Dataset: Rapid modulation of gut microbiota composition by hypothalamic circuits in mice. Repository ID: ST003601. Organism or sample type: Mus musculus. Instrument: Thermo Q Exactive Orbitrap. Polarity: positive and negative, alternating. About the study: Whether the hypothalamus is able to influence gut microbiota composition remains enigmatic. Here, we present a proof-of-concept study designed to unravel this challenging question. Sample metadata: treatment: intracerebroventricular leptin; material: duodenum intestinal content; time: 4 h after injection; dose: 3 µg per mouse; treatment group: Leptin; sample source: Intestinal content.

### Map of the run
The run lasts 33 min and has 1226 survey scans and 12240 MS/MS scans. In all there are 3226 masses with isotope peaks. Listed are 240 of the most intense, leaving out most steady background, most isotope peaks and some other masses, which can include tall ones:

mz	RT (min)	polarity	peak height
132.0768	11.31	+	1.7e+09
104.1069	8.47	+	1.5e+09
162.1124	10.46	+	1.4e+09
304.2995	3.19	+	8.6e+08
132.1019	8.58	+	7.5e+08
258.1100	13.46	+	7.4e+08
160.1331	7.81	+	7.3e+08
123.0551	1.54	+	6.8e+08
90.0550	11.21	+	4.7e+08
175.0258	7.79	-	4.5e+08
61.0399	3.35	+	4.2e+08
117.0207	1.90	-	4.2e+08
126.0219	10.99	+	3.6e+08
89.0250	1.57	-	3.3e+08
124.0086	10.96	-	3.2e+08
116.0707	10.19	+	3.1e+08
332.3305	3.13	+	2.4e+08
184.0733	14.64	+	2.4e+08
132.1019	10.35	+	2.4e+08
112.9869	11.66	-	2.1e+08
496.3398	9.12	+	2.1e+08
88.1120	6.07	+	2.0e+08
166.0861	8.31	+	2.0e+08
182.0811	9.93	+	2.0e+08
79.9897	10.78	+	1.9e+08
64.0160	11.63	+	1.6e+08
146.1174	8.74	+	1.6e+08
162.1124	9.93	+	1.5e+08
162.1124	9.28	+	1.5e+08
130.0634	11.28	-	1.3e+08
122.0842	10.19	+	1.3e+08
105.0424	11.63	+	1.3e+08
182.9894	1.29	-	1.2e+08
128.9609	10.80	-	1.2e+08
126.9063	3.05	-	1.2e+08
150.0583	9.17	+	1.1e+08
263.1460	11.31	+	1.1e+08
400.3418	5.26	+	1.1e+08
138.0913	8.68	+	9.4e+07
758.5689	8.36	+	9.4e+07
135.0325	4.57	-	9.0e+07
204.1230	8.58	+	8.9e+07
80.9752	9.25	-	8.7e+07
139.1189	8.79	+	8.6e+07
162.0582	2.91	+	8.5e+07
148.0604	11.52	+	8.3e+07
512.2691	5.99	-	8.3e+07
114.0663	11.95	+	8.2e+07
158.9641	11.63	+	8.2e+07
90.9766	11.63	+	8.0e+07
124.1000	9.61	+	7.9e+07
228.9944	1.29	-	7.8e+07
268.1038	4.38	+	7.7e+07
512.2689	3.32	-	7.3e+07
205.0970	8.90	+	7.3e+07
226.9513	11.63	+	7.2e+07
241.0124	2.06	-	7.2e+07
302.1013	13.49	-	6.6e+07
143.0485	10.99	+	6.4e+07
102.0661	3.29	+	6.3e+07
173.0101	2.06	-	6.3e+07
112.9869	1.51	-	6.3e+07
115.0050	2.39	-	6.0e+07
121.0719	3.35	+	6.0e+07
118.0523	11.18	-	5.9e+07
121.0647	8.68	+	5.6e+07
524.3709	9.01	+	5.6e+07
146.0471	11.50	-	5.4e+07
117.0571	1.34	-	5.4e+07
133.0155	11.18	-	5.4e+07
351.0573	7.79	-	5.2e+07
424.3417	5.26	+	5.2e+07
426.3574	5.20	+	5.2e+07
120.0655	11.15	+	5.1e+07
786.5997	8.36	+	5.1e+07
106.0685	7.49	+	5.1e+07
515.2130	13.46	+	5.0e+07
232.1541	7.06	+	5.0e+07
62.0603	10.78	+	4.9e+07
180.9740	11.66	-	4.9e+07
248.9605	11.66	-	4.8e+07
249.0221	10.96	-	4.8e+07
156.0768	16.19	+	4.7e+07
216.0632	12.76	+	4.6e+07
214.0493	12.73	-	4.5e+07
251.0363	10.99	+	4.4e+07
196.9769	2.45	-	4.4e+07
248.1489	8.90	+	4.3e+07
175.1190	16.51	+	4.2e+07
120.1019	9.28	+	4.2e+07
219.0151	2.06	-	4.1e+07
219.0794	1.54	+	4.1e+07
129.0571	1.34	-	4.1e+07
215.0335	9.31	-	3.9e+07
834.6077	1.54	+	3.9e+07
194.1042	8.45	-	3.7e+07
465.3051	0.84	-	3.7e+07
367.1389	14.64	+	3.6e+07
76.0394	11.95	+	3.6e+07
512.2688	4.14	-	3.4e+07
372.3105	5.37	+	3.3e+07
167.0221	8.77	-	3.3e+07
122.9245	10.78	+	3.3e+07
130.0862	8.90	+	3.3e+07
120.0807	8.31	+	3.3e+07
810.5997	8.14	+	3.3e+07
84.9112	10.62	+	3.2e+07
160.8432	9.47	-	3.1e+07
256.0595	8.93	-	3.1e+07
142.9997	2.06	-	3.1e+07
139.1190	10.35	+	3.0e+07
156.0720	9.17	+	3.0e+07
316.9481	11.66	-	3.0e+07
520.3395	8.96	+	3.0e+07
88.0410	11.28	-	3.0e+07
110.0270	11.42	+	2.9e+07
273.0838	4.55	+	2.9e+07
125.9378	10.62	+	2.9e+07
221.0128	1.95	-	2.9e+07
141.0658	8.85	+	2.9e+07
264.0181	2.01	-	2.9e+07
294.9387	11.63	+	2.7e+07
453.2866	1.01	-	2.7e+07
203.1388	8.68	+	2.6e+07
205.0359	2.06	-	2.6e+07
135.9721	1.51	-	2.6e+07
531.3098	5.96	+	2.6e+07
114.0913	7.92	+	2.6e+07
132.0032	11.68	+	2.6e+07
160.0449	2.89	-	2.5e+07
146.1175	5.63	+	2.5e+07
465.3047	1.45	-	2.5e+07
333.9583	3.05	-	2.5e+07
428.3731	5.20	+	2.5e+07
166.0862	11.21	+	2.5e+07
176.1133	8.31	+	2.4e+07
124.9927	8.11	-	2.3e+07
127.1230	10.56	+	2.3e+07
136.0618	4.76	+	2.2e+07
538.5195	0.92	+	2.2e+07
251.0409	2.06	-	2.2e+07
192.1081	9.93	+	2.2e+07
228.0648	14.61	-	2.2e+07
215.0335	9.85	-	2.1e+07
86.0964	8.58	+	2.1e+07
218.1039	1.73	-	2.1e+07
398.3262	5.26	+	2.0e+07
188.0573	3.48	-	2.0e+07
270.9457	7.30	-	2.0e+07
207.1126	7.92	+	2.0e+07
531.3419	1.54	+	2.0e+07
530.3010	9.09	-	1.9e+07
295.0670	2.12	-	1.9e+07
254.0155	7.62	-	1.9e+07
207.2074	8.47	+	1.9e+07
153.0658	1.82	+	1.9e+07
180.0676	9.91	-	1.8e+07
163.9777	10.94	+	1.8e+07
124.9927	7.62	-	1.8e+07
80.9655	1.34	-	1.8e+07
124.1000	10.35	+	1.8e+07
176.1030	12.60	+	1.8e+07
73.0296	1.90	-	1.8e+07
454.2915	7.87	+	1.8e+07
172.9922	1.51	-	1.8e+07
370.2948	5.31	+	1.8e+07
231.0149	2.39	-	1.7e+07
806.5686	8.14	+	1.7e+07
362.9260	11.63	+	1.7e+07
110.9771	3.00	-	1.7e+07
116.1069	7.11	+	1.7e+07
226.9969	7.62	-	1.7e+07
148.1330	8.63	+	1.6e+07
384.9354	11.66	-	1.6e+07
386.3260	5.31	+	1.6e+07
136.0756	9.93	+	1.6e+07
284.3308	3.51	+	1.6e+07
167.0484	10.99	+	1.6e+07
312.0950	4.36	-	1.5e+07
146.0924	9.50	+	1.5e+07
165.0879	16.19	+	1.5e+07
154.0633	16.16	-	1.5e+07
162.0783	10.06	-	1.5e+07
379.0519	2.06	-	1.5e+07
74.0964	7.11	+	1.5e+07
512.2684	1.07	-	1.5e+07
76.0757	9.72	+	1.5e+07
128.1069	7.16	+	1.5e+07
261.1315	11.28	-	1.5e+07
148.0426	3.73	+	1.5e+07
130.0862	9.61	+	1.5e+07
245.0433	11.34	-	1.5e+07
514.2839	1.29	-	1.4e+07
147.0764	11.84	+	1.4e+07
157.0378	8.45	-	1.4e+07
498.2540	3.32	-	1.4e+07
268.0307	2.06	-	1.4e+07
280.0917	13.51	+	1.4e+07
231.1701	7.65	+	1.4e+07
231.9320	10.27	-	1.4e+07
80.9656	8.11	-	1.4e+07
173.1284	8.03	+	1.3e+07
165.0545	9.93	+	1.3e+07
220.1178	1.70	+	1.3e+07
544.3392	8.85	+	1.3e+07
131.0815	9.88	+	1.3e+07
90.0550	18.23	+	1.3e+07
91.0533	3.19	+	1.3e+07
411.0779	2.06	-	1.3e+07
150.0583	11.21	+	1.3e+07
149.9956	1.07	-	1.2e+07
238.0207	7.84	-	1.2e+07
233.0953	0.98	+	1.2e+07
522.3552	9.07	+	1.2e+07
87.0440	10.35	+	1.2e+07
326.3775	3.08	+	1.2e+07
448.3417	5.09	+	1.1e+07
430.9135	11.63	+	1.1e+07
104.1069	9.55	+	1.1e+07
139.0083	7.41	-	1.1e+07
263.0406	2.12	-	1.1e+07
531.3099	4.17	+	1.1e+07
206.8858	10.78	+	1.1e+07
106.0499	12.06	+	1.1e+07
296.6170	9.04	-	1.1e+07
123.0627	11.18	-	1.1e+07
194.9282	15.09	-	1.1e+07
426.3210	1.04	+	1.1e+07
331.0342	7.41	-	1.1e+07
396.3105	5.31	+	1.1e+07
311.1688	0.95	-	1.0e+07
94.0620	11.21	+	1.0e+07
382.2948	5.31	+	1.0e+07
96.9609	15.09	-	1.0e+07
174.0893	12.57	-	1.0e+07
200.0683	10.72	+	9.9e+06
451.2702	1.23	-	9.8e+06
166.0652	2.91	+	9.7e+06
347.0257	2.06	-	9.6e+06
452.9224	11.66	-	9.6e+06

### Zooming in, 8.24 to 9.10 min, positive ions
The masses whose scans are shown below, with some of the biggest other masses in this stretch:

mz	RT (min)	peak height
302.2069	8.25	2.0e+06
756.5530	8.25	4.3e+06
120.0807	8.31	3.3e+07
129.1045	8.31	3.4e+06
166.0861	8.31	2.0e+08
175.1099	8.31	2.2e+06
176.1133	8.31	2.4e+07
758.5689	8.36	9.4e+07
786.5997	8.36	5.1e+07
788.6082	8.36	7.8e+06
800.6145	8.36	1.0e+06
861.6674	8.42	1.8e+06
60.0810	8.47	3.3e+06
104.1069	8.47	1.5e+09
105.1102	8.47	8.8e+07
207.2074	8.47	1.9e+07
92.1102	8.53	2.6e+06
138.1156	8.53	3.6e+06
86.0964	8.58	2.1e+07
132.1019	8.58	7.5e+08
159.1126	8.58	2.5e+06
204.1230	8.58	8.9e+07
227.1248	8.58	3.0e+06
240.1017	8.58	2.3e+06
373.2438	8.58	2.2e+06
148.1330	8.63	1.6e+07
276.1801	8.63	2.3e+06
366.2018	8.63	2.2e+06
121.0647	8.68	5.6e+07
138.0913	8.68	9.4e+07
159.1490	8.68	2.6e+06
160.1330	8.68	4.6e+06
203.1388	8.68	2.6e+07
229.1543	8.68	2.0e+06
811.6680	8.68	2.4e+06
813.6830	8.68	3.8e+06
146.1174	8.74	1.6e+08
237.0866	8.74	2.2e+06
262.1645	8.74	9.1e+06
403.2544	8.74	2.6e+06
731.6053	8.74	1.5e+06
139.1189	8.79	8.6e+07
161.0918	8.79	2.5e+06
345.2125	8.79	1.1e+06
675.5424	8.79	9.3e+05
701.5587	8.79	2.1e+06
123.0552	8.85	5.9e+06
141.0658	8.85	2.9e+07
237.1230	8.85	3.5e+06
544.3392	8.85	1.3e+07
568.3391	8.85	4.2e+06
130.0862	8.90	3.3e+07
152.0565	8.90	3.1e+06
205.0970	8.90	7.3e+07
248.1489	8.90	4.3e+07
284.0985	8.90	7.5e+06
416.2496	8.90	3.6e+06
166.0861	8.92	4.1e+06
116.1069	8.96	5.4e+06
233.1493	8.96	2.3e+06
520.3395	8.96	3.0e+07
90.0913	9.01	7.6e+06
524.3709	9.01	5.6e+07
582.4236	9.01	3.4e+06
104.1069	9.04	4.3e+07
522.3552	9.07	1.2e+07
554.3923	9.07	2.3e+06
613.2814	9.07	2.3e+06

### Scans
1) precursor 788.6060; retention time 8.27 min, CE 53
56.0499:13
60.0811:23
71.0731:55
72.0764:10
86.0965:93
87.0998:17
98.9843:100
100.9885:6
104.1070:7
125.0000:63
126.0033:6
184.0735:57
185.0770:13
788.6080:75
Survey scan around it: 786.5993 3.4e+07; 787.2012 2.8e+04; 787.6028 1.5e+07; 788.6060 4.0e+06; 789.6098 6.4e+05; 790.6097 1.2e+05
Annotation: By mass alone: 104.1070 C5H14NO+, 86.0965 C5H12N+, 60.0811 C3H10N+, 56.0499 C3H6N+. No confident formula. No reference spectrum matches.

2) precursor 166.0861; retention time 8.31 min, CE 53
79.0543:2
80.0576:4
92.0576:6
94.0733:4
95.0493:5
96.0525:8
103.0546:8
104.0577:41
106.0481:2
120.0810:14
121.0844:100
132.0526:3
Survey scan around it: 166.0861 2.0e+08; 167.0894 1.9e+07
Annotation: The ion is C9H12NO2+. Much of the strong signal is not assigned to this ion.

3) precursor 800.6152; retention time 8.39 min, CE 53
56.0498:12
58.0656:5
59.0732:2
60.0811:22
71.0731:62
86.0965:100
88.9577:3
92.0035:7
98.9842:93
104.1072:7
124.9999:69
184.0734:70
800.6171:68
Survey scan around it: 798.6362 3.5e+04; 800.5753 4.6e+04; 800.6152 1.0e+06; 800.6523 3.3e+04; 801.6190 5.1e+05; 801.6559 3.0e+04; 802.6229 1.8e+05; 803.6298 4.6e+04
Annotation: The ion is C45H87NO8P+. Class: Glycerophospholipids.
Annotated peaks: 56.0498 C3H6N+ | 58.0656 C3H8N+ | 60.0811 C3H10N+ | 86.0965 C5H12N+ | 98.9842 H4O4P+ | 104.1072 C5H14NO+ | 124.9999 C2H6O4P+ | 184.0734 C5H15NO4P+ | 800.6171 precursor

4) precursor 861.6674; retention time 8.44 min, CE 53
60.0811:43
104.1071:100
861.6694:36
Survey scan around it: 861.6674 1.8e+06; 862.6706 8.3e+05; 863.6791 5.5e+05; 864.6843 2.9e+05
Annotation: By mass alone: 104.1071 C5H14NO+, 60.0811 C3H10N+. No confident formula. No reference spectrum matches.

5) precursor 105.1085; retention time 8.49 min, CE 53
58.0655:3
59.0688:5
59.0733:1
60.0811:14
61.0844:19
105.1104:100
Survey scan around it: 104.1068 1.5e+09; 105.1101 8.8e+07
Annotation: No confident formula. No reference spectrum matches.

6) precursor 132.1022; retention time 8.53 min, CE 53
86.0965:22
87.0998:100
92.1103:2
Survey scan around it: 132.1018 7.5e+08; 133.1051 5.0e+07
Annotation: Ion C6H14NO2+, likely [M+H]+ of C6H13NO2; structure open. Much of the strong signal is not assigned to this ion.

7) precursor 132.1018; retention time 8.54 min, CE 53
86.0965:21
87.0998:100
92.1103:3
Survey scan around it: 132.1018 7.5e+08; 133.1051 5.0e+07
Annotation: Ion C6H14NO2+, likely [M+H]+ of C6H13NO2; structure open. Much of the strong signal is not assigned to this ion.

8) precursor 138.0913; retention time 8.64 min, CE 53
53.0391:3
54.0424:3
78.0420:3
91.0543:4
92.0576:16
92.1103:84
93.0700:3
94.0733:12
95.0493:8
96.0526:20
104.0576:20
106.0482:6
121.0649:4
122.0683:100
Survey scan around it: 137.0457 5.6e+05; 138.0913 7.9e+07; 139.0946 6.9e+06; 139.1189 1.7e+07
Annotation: Ion formula probably C8H12NO+. Much of the strong signal is not assigned to this ion.

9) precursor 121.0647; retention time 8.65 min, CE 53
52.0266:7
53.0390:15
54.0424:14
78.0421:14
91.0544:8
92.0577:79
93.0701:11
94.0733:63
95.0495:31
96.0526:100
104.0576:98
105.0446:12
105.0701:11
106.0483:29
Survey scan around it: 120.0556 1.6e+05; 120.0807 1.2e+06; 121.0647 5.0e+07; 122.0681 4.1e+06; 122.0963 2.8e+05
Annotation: The ion is C8H9O+. Much of the strong signal is not assigned to this ion.

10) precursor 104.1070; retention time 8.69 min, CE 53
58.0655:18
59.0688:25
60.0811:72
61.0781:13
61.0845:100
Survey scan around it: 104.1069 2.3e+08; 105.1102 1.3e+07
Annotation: [M]+ of C5H14NO: Choline, C[N+](C)(C)CCO. Much of the strong signal is not assigned to this ion.

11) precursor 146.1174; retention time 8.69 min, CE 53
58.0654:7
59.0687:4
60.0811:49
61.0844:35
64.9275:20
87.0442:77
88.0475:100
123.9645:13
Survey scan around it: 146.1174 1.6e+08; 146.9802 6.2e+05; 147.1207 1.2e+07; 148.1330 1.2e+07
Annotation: The ion is C7H16NO2+. Much of the strong signal is not assigned to this ion.

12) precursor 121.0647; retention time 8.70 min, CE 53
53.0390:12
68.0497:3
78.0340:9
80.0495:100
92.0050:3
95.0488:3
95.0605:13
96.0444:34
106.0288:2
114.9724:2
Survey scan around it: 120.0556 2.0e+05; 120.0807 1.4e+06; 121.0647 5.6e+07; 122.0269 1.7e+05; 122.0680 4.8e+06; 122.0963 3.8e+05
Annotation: The ion is C8H9O+. Another ion of the same compound would help confirm this. Much of the strong signal is not assigned to this ion.

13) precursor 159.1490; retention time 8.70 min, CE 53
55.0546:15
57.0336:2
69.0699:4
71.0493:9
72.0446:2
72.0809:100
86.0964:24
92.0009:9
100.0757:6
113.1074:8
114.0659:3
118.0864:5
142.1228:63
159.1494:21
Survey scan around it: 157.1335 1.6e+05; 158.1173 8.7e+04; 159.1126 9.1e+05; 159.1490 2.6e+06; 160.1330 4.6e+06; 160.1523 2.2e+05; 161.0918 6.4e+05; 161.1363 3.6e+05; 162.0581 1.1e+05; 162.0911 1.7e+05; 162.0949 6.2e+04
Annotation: Ion C8H19N2O+, likely [M+H]+ of C8H18N2O; structure open. Class: Carboximidic acids and derivatives.
Possible structures for C8H18N2O [M+H]+ (probability): CCC=C(O)NCCCCN (in silico) 0.12 | something else 0.88
Annotated peaks: 55.0546 C4H7+ | 71.0493 C4H7O+ (loss of C4H12N2) | 72.0809 C4H10N+ (loss of C4H9NO) | 86.0964 C5H12N+ (loss of C3H7NO) | 100.0757 C5H10NO+ (loss of C3H9N) | 113.1074 C6H13N2+ (loss of C2H6O) | 142.1228 C8H16NO+ (loss of NH3) | 159.1494 precursor

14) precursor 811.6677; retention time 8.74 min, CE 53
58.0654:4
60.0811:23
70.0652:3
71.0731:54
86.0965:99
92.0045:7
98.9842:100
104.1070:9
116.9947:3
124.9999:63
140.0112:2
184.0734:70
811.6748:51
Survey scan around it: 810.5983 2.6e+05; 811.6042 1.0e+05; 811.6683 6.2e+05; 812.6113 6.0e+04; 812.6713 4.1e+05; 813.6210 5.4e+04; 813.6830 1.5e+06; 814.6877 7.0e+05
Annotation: sphingomyelin; SM 42:3;O2; C47H91N2O6P; [M+H]+.
Annotated peaks: 58.0654 C3H8N+ | 60.0811 C3H10N+ | 86.0965 C5H12N+ | 98.9842 H4O4P+ | 104.1070 C5H14NO+ | 124.9999 C2H6O4P+ | 184.0734 C5H15NO4P+ | 811.6748 precursor

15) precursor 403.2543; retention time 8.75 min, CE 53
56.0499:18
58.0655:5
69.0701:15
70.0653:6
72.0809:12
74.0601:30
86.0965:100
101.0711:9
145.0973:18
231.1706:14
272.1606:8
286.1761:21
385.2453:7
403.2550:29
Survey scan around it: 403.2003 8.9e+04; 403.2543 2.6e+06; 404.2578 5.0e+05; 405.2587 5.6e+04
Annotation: Ion C18H35N4O6+, likely [M+H]+ of C18H34N4O6; structure open.
Possible structures for C18H34N4O6 [M+H]+ (probability): CCC(C)C(NC(=O)C(C)NC(=O)C(N)C(C)O)C(=O)NC(C(=O)O)C(C)C (in silico) 0.15 | something else 0.85
Annotated peaks: 56.0499 C3H6N+ | 58.0655 C3H8N+ | 69.0701 C5H9+ | 70.0653 C4H8N+ | 72.0809 C4H10N+ | 74.0601 C3H8NO+ | 86.0965 C5H12N+ | 101.0711 C4H9N2O+ | 145.0973 C6H13N2O2+ | 231.1706 C11H23N2O3+ | 272.1606 C12H22N3O4+ | 286.1761 C13H24N3O4+ | 385.2453 C18H33N4O5+ (loss of H2O) | 403.2550 precursor

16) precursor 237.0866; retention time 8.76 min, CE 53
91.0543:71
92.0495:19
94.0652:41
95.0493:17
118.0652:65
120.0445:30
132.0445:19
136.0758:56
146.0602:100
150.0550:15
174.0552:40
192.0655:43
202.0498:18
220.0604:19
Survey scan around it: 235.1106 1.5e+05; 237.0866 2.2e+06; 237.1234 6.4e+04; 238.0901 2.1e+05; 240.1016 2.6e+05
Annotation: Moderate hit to Formylkynurenine, C(C(=O)c1ccccc1NC=O)C(N)C(=O)O; C11H12N2O4 as [M+H]+. The formula is firmer than the structure. Class: Organic oxygen compounds / Organooxygen compounds.
Annotated peaks: 91.0543 C7H7+ | 94.0652 C6H8N+ | 118.0652 C8H8N+ | 120.0445 C7H6NO+ | 132.0445 C8H6NO+ | 136.0758 C8H10NO+ | 146.0602 C9H8NO+ (loss of C2H5NO3) | 150.0550 C8H8NO2+ (loss of C3H5NO2) | 174.0552 C10H8NO2+ (loss of CH5NO2) | 192.0655 C10H10NO3+ (loss of CH3NO) | 202.0498 C11H8NO3+ (loss of H2O + NH3) | 220.0604 C11H10NO4+ (loss of NH3)

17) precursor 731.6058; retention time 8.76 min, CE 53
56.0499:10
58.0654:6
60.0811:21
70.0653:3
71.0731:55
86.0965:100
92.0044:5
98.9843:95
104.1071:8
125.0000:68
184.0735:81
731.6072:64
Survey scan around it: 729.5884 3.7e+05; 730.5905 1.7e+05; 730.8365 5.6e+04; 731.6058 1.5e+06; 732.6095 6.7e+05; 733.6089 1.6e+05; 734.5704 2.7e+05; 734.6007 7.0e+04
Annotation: Level 3: SM 36:1;O2 | C41H83N2O6P | [M+H]+. Sum composition; the individual chains are not resolved.
Annotated peaks: 56.0499 C3H6N+ | 58.0654 C3H8N+ | 60.0811 C3H10N+ | 86.0965 C5H12N+ | 98.9843 H4O4P+ | 104.1071 C5H14NO+ | 125.0000 C2H6O4P+ | 184.0735 C5H15NO4P+ | 731.6072 precursor

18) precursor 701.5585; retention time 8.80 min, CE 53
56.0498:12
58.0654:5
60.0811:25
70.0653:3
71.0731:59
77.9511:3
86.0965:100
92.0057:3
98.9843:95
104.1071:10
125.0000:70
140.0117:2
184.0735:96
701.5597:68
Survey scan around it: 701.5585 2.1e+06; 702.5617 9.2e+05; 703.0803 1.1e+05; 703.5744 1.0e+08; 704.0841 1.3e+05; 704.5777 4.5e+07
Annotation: Lipid: SM 34:2;O2 (C39H77N2O6P, [M+H]+).
Annotated peaks: 56.0498 C3H6N+ | 58.0654 C3H8N+ | 60.0811 C3H10N+ | 86.0965 C5H12N+ | 98.9843 H4O4P+ | 104.1071 C5H14NO+ | 125.0000 C2H6O4P+ | 184.0735 C5H15NO4P+ | 701.5597 precursor

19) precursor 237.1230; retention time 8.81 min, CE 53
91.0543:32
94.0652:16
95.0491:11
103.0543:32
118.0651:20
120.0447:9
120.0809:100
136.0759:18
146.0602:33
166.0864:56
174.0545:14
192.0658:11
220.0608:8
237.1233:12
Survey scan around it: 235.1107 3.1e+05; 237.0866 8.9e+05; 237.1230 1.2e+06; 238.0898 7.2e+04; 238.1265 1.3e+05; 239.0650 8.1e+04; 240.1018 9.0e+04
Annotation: Ion C12H17N2O3+, likely [M+H]+ of C12H16N2O3; structure open.
Annotated peaks: 91.0543 C7H7+ | 94.0652 C6H8N+ | 95.0491 C6H7O+ | 103.0543 C8H7+ | 118.0651 C8H8N+ | 120.0447 C7H6NO+ | 120.0809 C8H10N+ | 136.0759 C8H10NO+ | 146.0602 C9H8NO+ (loss of C3H9NO2) | 166.0864 C9H12NO2+ (loss of C3H5NO) | 174.0545 C10H8NO2+ | 192.0658 C10H10NO3+ (loss of C2H7N) | 237.1233 precursor

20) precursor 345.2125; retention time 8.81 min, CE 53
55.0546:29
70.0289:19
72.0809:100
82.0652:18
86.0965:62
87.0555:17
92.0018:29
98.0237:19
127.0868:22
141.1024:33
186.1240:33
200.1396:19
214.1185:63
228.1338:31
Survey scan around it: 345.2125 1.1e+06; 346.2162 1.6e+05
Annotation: Ion C15H29N4O5+, likely [M+H]+ of C15H28N4O5; structure open.
Possible structures for C15H28N4O5 [M+H]+ (probability): Asn-Val-Ile, CCC(C)C(NC(=O)C(NC(=O)C(N)CC(N)=O)C(C)C)C(=O)O 0.11 | Asn-Val-Leu, CC(C)CC(NC(=O)C(NC(=O)C(N)CC(N)=O)C(C)C)C(=O)O 0.05 | something else 0.84
Annotated peaks: 55.0546 C4H7+ | 70.0289 C3H4NO+ | 72.0809 C4H10N+ | 82.0652 C5H8N+ | 86.0965 C5H12N+ | 87.0555 C3H7N2O+ | 98.0237 C4H4NO2+ | 127.0868 C6H11N2O+ | 141.1024 C7H13N2O+ | 186.1240 C8H16N3O2+ | 200.1396 C9H18N3O2+ | 214.1185 C9H16N3O3+ | 228.1338 C10H18N3O3+

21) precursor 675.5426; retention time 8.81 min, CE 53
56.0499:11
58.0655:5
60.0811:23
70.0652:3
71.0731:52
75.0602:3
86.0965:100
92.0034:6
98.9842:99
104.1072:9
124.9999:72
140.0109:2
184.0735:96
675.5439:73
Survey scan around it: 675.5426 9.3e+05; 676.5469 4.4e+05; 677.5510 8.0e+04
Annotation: [M+H]+ of SM 32:1;O2, C37H75N2O6P (rule-based lipid annotation).
Annotated peaks: 56.0499 C3H6N+ | 58.0655 C3H8N+ | 60.0811 C3H10N+ | 86.0965 C5H12N+ | 98.9842 H4O4P+ | 104.1072 C5H14NO+ | 124.9999 C2H6O4P+ | 184.0735 C5H15NO4P+ | 675.5439 precursor

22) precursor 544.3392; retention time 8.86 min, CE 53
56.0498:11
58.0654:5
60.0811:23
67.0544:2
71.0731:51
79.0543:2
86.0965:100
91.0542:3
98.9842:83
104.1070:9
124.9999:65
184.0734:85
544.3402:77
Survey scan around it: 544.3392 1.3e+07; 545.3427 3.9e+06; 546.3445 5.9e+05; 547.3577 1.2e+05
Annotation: Level 3: LPC 20:4 | C28H50NO7P | [M+H]+. Double-bond position and branching are not determined.
Annotated peaks: 56.0498 C3H6N+ | 58.0654 C3H8N+ | 60.0811 C3H10N+ | 86.0965 C5H12N+ | 98.9842 H4O4P+ | 104.1070 C5H14NO+ | 124.9999 C2H6O4P+ | 184.0734 C5H15NO4P+ | 544.3402 precursor

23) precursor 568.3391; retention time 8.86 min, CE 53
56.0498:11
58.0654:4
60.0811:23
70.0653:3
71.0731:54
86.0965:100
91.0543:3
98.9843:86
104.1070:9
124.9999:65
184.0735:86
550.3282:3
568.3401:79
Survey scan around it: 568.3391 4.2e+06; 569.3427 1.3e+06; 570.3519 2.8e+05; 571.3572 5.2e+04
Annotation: Lipid: LPC 22:6 (C30H50NO7P, [M+H]+).
Annotated peaks: 56.0498 C3H6N+ | 58.0654 C3H8N+ | 60.0811 C3H10N+ | 86.0965 C5H12N+ | 98.9843 H4O4P+ | 104.1070 C5H14NO+ | 124.9999 C2H6O4P+ | 184.0735 C5H15NO4P+ | 568.3401 precursor

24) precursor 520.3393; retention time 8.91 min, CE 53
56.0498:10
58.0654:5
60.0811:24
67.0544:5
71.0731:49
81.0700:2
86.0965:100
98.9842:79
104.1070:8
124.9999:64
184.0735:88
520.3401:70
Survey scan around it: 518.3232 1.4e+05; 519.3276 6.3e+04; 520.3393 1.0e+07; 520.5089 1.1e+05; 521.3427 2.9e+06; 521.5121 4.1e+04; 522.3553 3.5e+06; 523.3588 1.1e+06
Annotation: [M+H]+ of LPC 18:2, C26H50NO7P (rule-based lipid annotation). The chain is known only by its carbons and double bonds.
Annotated peaks: 56.0498 C3H6N+ | 58.0654 C3H8N+ | 60.0811 C3H10N+ | 67.0544 C5H7+ | 86.0965 C5H12N+ | 98.9842 H4O4P+ | 104.1070 C5H14NO+ | 124.9999 C2H6O4P+ | 184.0735 C5H15NO4P+ | 520.3401 precursor

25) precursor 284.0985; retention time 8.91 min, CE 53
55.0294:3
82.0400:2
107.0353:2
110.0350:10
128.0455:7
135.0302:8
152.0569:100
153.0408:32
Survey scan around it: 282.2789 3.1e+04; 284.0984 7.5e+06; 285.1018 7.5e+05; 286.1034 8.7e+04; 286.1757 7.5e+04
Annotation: Ion C10H14N5O5+, likely [M+H]+ of C10H13N5O5; structure open. Class: Purine nucleosides.
Possible structures for C10H13N5O5 [M+H]+ (probability): Guanosine, Nc1nc2c(ncn2C2OC(CO)C(O)C2O)c(=O)[nH]1 0.43 | something else 0.57
Annotated peaks: 110.0350 C4H4N3O+ | 128.0455 C4H6N3O2+ | 135.0302 C5H3N4O+ | 152.0569 C5H6N5O+ | 153.0408 C5H5N4O2+

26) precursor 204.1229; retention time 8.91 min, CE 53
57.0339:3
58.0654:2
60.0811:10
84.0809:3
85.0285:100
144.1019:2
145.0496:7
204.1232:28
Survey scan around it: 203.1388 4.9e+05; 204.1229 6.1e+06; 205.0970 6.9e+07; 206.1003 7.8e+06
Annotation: Level 2: Acetylcarnitine | C9H17NO4 | [M+H]+ | CC(=O)OC(CC(=O)[O-])C[N+](C)(C)C Shorthand CAR 2:0.
Annotated peaks: 57.0339 C3H5O+ | 58.0654 C3H8N+ dimethyliminium | 60.0811 C3H10N+ protonated trimethylamine | 84.0809 C5H10N+ | 85.0285 C4H5O2+ acylcarnitine marker | 144.1019 C7H14NO2+ (loss of C2H4O2) | 145.0496 C6H9O4+ (loss of C3H9N) | 204.1232 precursor

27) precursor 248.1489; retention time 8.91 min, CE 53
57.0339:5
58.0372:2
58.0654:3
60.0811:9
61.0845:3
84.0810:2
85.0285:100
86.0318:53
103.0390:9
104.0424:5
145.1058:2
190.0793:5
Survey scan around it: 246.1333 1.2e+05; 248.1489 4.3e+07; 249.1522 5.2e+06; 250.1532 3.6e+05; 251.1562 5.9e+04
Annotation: Lipid: CAR 4:0;O (C11H21NO5, [M+H]+). The places of the oxygens and of any double bond are not determined.
Annotated peaks: 57.0339 C3H5O+ | 60.0811 C3H10N+ | 85.0285 C4H5O2+ | 103.0390 C4H7O3+

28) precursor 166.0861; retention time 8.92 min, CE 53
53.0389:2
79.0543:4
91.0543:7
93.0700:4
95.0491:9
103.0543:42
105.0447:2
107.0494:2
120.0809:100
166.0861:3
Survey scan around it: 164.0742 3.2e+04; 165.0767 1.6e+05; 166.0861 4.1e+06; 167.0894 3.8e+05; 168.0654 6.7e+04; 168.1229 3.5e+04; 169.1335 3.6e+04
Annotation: Level 2: Phenylalanine | C9H11NO2 | [M+H]+ | NC(Cc1ccccc1)C(=O)O Stereochemistry is not determined. Belongs to Organic acids and derivatives / Carboxylic acids and derivatives.
Annotated peaks: 53.0389 C4H5+ | 79.0543 C6H7+ from *c1ccccc1 | 91.0543 C7H7+ benzyl/tropylium | 93.0700 C7H9+ from *Cc1ccccc1 | 95.0491 C6H7O+ (loss of C3H5NO) | 103.0543 C8H7+ (loss of CH5NO2) | 107.0494 C7H7O+ (loss of C2H5NO) | 120.0809 C8H10N+ phenylalanine immonium | 166.0861 precursor

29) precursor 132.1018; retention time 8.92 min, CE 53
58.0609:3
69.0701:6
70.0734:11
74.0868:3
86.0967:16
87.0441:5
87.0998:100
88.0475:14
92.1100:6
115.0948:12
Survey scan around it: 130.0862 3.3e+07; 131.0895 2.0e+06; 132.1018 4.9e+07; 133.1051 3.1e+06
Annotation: The ion is C6H14NO2+. Possibly formed in the source. Much of the strong signal is not assigned to this ion.

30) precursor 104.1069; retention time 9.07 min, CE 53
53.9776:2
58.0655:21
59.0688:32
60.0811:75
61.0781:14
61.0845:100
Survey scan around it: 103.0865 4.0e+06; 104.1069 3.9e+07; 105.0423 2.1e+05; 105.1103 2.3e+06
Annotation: The ion is C5H14NO+. Possibly formed in the source. Much of the strong signal is not assigned to this ion.

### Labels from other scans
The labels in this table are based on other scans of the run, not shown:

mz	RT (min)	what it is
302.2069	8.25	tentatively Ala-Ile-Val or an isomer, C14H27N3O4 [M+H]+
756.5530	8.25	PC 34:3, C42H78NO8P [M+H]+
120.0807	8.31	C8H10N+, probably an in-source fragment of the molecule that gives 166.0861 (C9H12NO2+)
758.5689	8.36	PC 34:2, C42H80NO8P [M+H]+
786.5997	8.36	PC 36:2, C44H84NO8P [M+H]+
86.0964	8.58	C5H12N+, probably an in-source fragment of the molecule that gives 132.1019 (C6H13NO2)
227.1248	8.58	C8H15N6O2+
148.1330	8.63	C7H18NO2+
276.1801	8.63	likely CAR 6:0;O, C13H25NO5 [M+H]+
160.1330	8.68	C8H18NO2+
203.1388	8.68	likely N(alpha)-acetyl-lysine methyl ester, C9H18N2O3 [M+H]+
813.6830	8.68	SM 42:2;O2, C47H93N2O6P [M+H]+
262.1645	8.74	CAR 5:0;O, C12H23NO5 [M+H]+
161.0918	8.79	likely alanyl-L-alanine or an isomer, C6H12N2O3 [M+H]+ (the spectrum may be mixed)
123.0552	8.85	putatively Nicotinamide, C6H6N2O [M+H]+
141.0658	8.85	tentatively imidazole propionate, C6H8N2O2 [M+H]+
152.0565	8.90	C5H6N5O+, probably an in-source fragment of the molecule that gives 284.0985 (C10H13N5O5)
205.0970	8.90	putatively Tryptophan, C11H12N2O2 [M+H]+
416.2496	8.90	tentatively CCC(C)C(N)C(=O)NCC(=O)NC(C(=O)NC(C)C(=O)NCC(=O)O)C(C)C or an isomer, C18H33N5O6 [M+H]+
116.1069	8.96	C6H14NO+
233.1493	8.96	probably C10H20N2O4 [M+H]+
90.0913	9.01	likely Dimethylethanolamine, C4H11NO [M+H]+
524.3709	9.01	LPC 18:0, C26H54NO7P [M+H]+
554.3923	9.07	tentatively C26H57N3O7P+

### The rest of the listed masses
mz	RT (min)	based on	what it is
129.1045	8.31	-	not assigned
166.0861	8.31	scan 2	probably C9H12NO2+ (the spectrum may be mixed)
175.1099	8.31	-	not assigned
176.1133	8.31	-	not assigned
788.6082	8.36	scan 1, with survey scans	probably an isotope peak of 786.5997
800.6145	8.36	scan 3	C45H87NO8P+
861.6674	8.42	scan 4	not assigned
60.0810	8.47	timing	probably an in-source fragment of the molecule that gives 104.1069 (likely Choline)
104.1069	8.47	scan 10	likely Choline, C5H14NO [M]+ (the spectrum may be mixed)
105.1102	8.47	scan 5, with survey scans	probably an isotope peak of 104.1069
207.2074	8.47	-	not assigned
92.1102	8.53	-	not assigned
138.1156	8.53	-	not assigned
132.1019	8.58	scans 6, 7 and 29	probably C6H13NO2 [M+H]+ (the spectrum may be mixed)
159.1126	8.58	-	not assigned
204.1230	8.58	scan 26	putatively Acetylcarnitine, C9H17NO4 [M+H]+
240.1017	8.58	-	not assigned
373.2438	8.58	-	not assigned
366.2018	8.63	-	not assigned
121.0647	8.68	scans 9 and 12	probably C8H9O+ (the spectrum may be mixed)
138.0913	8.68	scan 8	tentatively C8H12NO+ (the spectrum may be mixed)
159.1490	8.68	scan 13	probably C8H18N2O [M+H]+
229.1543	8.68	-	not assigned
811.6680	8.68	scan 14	SM 42:3;O2, C47H91N2O6P [M+H]+
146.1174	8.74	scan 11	probably C7H16NO2+ (the spectrum may be mixed)
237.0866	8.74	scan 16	tentatively Formylkynurenine or an isomer, C11H12N2O4 [M+H]+
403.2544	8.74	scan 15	probably C18H34N4O6 [M+H]+
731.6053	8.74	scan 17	SM 36:1;O2, C41H83N2O6P [M+H]+
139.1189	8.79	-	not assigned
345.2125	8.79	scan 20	probably C15H28N4O5 [M+H]+
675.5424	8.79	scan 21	SM 32:1;O2, C37H75N2O6P [M+H]+
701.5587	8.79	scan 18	SM 34:2;O2, C39H77N2O6P [M+H]+
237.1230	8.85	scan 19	probably C12H16N2O3 [M+H]+
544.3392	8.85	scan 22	LPC 20:4, C28H50NO7P [M+H]+
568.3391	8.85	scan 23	LPC 22:6, C30H50NO7P [M+H]+
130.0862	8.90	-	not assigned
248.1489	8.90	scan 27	CAR 4:0;O, C11H21NO5 [M+H]+
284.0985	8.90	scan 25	probably C10H13N5O5 [M+H]+
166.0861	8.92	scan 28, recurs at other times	putatively Phenylalanine, C9H11NO2 [M+H]+ (perhaps background, or a peak's tail)
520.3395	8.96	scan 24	LPC 18:2, C26H50NO7P [M+H]+
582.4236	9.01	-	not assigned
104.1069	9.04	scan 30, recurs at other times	probably C5H14NO+ (the spectrum may be mixed) (perhaps background, or a peak's tail)
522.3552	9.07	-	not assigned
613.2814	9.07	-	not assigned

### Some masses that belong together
- At 8.47 min, 2 masses probably come from one molecule, likely Choline (C5H14NO): 104.1069 [M]+ and 60.0810 fragment.
- At 8.58 min, 2 masses probably come from one molecule, C6H13NO2: 132.1019 [M+H]+ and 86.0964 fragment.
- At 8.90 min, 2 masses probably come from one molecule, C10H13N5O5: 284.0985 [M+H]+ and 152.0565 fragment.